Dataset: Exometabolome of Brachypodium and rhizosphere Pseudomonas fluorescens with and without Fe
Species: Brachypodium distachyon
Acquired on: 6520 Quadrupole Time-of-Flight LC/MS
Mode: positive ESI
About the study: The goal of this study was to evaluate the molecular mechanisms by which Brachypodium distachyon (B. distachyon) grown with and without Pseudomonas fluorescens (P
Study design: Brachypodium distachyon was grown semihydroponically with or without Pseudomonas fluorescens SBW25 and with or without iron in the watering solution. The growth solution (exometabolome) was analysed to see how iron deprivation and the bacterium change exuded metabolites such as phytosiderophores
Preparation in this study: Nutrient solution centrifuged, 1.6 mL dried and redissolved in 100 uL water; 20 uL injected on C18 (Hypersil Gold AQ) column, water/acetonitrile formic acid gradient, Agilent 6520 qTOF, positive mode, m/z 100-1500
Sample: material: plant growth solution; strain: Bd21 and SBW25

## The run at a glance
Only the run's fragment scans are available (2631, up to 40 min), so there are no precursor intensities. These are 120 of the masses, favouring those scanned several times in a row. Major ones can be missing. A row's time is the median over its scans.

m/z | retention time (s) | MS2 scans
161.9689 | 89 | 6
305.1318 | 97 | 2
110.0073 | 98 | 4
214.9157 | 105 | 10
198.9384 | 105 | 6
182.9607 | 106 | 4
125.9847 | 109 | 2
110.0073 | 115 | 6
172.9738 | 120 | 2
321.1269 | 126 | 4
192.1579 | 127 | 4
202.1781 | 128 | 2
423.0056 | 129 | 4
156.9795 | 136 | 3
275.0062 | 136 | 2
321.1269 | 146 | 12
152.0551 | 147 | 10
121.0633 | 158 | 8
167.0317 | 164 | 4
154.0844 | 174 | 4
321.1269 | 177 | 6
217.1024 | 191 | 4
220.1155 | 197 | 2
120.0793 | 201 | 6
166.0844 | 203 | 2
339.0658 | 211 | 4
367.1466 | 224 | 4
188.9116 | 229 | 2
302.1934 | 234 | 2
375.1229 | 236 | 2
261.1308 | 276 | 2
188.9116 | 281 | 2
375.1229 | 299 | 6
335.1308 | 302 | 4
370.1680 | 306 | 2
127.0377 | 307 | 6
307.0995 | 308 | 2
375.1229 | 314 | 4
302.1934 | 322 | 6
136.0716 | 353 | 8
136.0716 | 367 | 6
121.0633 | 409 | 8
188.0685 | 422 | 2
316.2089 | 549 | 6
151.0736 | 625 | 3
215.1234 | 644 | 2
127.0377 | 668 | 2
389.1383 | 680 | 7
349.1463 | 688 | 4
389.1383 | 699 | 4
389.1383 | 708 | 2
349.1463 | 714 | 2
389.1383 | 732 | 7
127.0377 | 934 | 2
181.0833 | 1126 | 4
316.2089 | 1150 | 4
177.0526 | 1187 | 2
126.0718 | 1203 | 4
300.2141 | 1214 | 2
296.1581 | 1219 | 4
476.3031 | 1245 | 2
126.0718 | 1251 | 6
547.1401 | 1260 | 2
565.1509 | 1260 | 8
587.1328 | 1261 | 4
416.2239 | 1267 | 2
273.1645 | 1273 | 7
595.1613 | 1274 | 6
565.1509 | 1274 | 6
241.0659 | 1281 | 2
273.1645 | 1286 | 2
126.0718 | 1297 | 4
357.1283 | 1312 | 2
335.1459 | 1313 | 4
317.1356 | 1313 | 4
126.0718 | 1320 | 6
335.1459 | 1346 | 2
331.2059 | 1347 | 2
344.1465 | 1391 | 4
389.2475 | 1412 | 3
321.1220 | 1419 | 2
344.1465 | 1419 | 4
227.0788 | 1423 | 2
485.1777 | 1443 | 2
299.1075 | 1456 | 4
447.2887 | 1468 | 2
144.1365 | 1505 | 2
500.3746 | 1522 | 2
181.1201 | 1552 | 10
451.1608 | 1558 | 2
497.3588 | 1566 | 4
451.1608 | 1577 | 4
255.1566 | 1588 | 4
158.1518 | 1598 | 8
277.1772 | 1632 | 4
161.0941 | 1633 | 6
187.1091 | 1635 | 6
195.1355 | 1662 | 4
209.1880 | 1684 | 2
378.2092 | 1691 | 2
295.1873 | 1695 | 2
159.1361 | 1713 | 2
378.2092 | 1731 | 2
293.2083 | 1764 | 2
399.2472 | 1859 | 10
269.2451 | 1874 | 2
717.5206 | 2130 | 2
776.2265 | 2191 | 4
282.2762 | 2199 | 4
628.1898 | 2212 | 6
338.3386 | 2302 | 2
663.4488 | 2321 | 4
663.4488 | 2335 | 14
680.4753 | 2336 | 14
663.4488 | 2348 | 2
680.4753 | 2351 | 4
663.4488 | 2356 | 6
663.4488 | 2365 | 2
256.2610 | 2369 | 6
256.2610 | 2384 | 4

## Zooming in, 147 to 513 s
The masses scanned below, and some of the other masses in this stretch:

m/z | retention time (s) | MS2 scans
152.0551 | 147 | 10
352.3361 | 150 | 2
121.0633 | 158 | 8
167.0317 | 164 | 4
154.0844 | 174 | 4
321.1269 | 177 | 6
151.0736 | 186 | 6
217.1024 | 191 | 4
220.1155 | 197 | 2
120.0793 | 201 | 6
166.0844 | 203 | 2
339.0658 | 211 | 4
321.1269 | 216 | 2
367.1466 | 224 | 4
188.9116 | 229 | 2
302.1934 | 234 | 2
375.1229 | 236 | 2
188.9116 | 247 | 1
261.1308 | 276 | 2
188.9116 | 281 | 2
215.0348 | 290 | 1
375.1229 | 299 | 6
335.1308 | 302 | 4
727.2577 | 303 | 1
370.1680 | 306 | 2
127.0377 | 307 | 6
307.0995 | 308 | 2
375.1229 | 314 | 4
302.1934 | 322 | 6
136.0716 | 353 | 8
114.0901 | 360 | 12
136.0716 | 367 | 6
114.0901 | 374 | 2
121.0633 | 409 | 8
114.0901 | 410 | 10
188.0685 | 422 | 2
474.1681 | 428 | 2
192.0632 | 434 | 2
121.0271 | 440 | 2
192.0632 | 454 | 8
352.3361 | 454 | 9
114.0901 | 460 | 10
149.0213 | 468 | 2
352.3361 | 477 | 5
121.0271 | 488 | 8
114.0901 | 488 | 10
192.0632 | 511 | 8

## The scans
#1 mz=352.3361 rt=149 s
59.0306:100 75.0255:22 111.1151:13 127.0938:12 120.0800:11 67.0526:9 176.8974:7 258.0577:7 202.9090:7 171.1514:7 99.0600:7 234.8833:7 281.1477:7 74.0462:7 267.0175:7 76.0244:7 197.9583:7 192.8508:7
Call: Low-mass fragments fit 120.0800 C8H10N+, 111.1151 C8H15+. No formula scored well. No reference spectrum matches.

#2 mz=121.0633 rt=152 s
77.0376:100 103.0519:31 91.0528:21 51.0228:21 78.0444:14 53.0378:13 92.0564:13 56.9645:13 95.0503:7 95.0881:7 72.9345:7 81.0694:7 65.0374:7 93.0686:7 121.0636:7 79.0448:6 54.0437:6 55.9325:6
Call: Composition C8H9O+; not identified further. A better scan would help confirm this.
Assigned peaks:
  51.0228 = C4H3+
  53.0378 = C4H5+
  65.0374 = C5H5+
  77.0376 = C6H5+
  91.0528 = C7H7+
  93.0686 = C7H9+
  121.0636 = C8H9O+ (precursor)

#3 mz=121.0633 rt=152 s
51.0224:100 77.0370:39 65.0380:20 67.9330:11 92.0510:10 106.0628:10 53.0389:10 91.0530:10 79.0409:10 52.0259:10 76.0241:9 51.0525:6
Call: Tentative composition C8H9O+. A better scan would help confirm this.
Assigned peaks:
  51.0224 = C4H3+
  53.0389 = C4H5+
  65.0380 = C5H5+
  77.0370 = C6H5+
  91.0530 = C7H7+

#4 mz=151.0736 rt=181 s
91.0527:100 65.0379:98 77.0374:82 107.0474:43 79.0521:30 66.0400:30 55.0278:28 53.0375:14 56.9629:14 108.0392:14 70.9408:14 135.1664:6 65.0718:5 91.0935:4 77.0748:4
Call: Composition C9H11O2+; not identified further.
Assigned peaks:
  53.0375 = C4H5+
  65.0379 = C5H5+
  77.0374 = C6H5+
  91.0527 = C7H7+
  107.0474 = C7H7O+

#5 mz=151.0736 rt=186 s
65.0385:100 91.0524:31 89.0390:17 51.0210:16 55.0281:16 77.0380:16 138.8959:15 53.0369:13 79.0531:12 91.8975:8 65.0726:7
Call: Composition C9H11O2+; not identified further.
Assigned peaks:
  65.0385 = C5H5+
  77.0380 = C6H5+
  79.0531 = C6H7+
  91.0524 = C7H7+

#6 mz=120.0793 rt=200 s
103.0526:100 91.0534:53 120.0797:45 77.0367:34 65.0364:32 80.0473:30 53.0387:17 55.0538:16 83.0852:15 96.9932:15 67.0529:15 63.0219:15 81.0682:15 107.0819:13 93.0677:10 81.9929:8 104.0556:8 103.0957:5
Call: Composition C8H10N+; not identified further.
Assigned peaks:
  53.0387 = C4H5+
  55.0538 = C4H7+
  63.0219 = C5H3+
  67.0529 = C5H7+
  81.0682 = C6H9+
  91.0534 = C7H7+
  103.0526 = C8H7+
  120.0797 = C8H10N+ (precursor)

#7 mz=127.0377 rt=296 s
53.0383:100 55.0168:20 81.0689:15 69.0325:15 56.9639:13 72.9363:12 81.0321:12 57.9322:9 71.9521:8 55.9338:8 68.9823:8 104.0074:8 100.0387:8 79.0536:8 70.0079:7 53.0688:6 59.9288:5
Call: Composition C6H7O3+; not identified further.
Assigned peaks:
  53.0383 = C4H5+
  55.0168 = C3H3O+
  69.0325 = C4H5O+
  81.0321 = C5H5O+

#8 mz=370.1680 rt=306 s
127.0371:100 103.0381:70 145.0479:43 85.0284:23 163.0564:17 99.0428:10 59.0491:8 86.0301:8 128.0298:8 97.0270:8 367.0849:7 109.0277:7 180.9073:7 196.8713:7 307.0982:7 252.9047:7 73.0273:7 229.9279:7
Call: Likely formula C14H24O10 ([M+NH4]+, ion C14H28NO10+). Likely class: Saccharolipids.
Possible structures for C14H24O10 [M+NH4]+ (probability):
  0.23 CCOC1OC(COC(=O)CC(C)(O)CC(=O)O)C(O)C(O)C1O
  0.07 CCOC1OC(CO)C(OC(=O)CC(C)(O)CC(=O)O)C(O)C1O
  0.70 something else
Assigned peaks:
  59.0491 = C3H7O+
  73.0273 = C3H5O2+
  85.0284 = C4H5O2+
  97.0270 = C5H5O2+
  99.0428 = C5H7O2+
  103.0381 = C4H7O3+
  109.0277 = C6H5O2+
  127.0371 = C6H7O3+
  145.0479 = C6H9O4+
  307.0982 = C12H19O9+

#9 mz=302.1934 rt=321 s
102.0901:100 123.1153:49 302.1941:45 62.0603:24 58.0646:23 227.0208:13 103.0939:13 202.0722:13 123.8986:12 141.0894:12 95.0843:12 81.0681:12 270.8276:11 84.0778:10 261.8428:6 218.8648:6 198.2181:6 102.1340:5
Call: Likely formula C15H27NO5 ([M+H]+, ion C15H28NO5+).
Possible structures for C15H27NO5 [M+H]+ (probability):
  0.51 CC1(C)CC(OC(=O)CCC(=O)O)CC(C)(C)N1CCO
  0.49 something else
Assigned peaks:
  58.0646 = C3H8N+
  62.0603 = C2H8NO+
  81.0681 = C6H9+
  95.0843 = C7H11+
  102.0901 = C5H12NO+
  123.1153 = C9H15+
  141.0894 = C8H13O2+
  302.1941 = C15H28NO5+ (precursor)

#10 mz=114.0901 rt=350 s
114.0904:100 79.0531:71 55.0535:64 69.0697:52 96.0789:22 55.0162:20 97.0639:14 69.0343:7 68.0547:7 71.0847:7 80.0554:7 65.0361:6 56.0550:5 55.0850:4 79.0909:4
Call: Composition C6H12NO+; not identified further.
Assigned peaks:
  55.0535 = C4H7+
  69.0697 = C5H9+
  71.0847 = C5H11+
  79.0531 = C6H7+
  96.0789 = C6H10N+
  97.0639 = C6H9O+
  114.0904 = C6H12NO+ (precursor)

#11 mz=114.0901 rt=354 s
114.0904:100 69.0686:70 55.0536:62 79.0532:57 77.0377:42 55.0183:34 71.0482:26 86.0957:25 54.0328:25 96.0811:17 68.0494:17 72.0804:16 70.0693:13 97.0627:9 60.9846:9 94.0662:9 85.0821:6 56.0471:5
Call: Composition C6H12NO+; not identified further.
Assigned peaks:
  54.0328 = C3H4N+
  55.0183 = C3H3O+
  55.0536 = C4H7+
  68.0494 = C4H6N+
  69.0686 = C5H9+
  71.0482 = C4H7O+
  72.0804 = C4H10N+
  79.0532 = C6H7+
  86.0957 = C5H12N+
  114.0904 = C6H12NO+ (precursor)

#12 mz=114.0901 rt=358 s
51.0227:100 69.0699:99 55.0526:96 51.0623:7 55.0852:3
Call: Composition C6H12NO+; not identified further.
Assigned peaks:
  51.0227 = C4H3+
  69.0699 = C5H9+

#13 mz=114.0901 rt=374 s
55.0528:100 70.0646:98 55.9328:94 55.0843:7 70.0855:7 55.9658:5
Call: Likely formula C6H11NO ([M+H]+, ion C6H12NO+).
Possible structures for C6H11NO [M+H]+ (probability):
  0.46 2,4,5-trimethyl-2,5-dihydro-1,3-oxazole, CC1=NC(C)OC1C
  0.12 1-amino-2,2-dimethylcyclopropane-1-carbaldehyde, CC1(C)CC1(N)C=O
  0.42 something else
Assigned peaks:
  55.0528 = C4H7+
  70.0646 = C4H8N+

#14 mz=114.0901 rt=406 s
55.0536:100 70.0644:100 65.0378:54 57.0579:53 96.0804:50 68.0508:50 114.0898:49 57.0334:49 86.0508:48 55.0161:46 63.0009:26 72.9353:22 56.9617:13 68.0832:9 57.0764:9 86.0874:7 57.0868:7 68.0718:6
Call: Likely formula C6H11NO ([M+H]+, ion C6H12NO+).
Assigned peaks:
  55.0536 = C4H7+
  57.0334 = C3H5O+
  65.0378 = C5H5+
  70.0644 = C4H8N+
  96.0804 = C6H10N+
  114.0898 = C6H12NO+ (precursor)

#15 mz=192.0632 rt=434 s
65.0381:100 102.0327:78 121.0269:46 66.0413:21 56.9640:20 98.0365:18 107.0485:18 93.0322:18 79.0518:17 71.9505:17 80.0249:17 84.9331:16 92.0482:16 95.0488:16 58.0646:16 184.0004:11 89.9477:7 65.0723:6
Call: Tentative composition C10H10NO3+.
Assigned peaks:
  65.0381 = C5H5+
  80.0249 = C5H4O+•
  92.0482 = C6H6N+
  93.0322 = C6H5O+
  95.0488 = C6H7O+
  102.0327 = C7H4N+
  107.0485 = C7H7O+
  121.0269 = C7H5O2+

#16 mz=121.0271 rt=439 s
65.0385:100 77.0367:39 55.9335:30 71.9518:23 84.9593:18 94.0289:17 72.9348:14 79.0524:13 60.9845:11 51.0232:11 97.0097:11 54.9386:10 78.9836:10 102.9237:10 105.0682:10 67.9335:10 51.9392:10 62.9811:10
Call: Likely formula C7H4O2 ([M+H]+, ion C7H5O2+). Much of the strong signal is not assigned to this ion.

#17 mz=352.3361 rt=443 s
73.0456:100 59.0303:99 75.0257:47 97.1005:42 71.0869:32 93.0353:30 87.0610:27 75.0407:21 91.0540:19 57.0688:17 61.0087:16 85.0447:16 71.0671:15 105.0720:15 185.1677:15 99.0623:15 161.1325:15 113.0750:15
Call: Low-mass fragments fit 97.1005 C7H13+, 91.0540 C7H7+, 57.0688 C4H9+. Possible markers: 91.0540 (benzyl or tropylium). No formula scored well. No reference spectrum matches.

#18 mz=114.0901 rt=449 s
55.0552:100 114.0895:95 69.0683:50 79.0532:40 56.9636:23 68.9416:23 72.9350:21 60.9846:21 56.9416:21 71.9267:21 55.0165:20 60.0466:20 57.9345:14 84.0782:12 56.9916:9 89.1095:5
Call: Composition C6H12NO+; not identified further. A better scan would help confirm this.

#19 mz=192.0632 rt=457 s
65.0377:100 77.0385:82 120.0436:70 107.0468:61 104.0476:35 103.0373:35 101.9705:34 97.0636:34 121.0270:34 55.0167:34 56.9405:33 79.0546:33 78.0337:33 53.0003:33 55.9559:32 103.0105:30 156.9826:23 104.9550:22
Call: Likely formula C10H9NO3 ([M+H]+, ion C10H10NO3+). A better scan would help confirm this.
Assigned peaks:
  55.0167 = C3H3O+
  65.0377 = C5H5+
  77.0385 = C6H5+
  78.0337 = C5H4N+
  79.0546 = C6H7+
  103.0373 = C4H7O3+
  104.0476 = C7H6N+
  120.0436 = C7H6NO+
  121.0270 = C7H5O2+

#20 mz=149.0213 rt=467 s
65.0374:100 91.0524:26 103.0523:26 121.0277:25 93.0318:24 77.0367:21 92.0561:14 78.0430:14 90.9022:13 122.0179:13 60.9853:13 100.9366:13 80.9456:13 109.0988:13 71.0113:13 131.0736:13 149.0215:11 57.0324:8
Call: Tentative composition C8H5O3+. Much of the strong signal is not assigned to this ion.

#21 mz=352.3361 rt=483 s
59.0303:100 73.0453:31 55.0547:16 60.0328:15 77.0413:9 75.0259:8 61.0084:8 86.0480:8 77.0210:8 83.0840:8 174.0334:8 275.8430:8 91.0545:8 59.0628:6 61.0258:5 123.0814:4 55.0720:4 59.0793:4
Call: Low-mass fragments fit 91.0545 C7H7+, 83.0840 C6H11+, 55.0547 C4H7+. No formula scored well. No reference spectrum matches.

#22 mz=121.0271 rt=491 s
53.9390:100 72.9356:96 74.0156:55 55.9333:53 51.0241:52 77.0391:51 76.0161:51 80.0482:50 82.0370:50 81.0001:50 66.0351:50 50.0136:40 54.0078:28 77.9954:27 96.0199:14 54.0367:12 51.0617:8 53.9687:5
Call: Tentative composition C7H5O2+. A better scan would help confirm this. Much of the strong signal is not assigned to this ion.

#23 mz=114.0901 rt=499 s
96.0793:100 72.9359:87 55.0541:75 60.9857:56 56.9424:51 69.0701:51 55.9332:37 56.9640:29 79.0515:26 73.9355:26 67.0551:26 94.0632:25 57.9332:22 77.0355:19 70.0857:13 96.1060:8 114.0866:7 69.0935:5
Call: Composition C6H12NO+; not identified further. A better scan would help confirm this. Much of the strong signal is not assigned to this ion.

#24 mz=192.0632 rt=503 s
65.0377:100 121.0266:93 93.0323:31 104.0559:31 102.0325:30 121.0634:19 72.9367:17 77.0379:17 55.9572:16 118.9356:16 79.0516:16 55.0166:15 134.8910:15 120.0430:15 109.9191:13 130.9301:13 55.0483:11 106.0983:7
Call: Likely formula C10H9NO3 ([M+H]+, ion C10H10NO3+). A better scan would help confirm this.
Assigned peaks:
  55.0166 = C3H3O+
  65.0377 = C5H5+
  77.0379 = C6H5+
  93.0323 = C6H5O+
  102.0325 = C7H4N+
  120.0430 = C7H6NO+
  121.0266 = C7H5O2+
  121.0634 = C8H9O+

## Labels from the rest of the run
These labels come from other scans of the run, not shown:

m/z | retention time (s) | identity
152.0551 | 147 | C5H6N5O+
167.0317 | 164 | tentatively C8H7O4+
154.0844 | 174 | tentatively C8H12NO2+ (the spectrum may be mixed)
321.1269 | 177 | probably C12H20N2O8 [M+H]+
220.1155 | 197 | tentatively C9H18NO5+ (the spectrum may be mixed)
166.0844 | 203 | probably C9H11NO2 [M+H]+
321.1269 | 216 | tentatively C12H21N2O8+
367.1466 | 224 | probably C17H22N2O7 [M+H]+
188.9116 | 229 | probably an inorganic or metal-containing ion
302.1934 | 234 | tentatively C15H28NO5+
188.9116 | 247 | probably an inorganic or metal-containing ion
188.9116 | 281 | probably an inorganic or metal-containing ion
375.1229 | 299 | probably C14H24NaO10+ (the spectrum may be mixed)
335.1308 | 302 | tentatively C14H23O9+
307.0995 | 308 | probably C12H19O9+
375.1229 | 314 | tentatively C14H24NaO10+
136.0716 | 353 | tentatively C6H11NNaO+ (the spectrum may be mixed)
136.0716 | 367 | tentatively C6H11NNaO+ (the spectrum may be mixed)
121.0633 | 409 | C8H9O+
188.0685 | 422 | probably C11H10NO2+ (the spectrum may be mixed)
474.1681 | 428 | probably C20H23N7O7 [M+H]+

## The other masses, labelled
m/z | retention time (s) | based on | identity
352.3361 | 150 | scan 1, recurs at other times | unlabelled (perhaps background, or a peak's tail)
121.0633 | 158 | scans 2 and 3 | probably C8H9O+
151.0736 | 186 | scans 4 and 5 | C9H11O2+
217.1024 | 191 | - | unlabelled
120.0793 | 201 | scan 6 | C8H10N+
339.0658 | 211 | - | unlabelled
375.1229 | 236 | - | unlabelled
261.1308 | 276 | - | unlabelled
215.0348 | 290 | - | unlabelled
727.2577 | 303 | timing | probably [2M+Na]+ of the molecule that gives 370.1680 (C14H24O10)
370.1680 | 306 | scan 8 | probably C14H24O10 [M+NH4]+
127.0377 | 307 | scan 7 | C6H7O3+
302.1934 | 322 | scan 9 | probably C15H27NO5 [M+H]+
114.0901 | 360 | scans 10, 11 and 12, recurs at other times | C6H12NO+ (perhaps background, or a peak's tail)
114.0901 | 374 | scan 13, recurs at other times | probably C6H11NO [M+H]+ (perhaps background, or a peak's tail)
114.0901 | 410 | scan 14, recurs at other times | probably C6H11NO [M+H]+ (perhaps background, or a peak's tail)
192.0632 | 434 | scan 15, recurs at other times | tentatively C10H10NO3+ (perhaps background, or a peak's tail)
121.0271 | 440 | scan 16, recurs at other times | probably C7H4O2 [M+H]+ (the spectrum may be mixed) (perhaps background, or a peak's tail)
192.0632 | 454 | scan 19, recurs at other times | probably C10H9NO3 [M+H]+ (perhaps background, or a peak's tail)
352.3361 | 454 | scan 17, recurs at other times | unlabelled (perhaps background, or a peak's tail)
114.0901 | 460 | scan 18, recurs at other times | probably C6H12NO+ (perhaps background, or a peak's tail)
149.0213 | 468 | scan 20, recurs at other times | tentatively C8H5O3+ (the spectrum may be mixed) (perhaps background, or a peak's tail)
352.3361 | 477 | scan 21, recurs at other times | unlabelled (perhaps background, or a peak's tail)
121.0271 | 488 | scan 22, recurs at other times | tentatively C7H5O2+ (the spectrum may be mixed) (perhaps background, or a peak's tail)
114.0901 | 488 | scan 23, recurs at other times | probably C6H12NO+ (the spectrum may be mixed) (perhaps background, or a peak's tail)
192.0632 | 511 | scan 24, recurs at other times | probably C10H9NO3 [M+H]+ (perhaps background, or a peak's tail)

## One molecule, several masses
- At 306 s, 2 masses probably come from one molecule, C14H24O10: 370.1680 [M+NH4]+ and 727.2577 [2M+Na]+.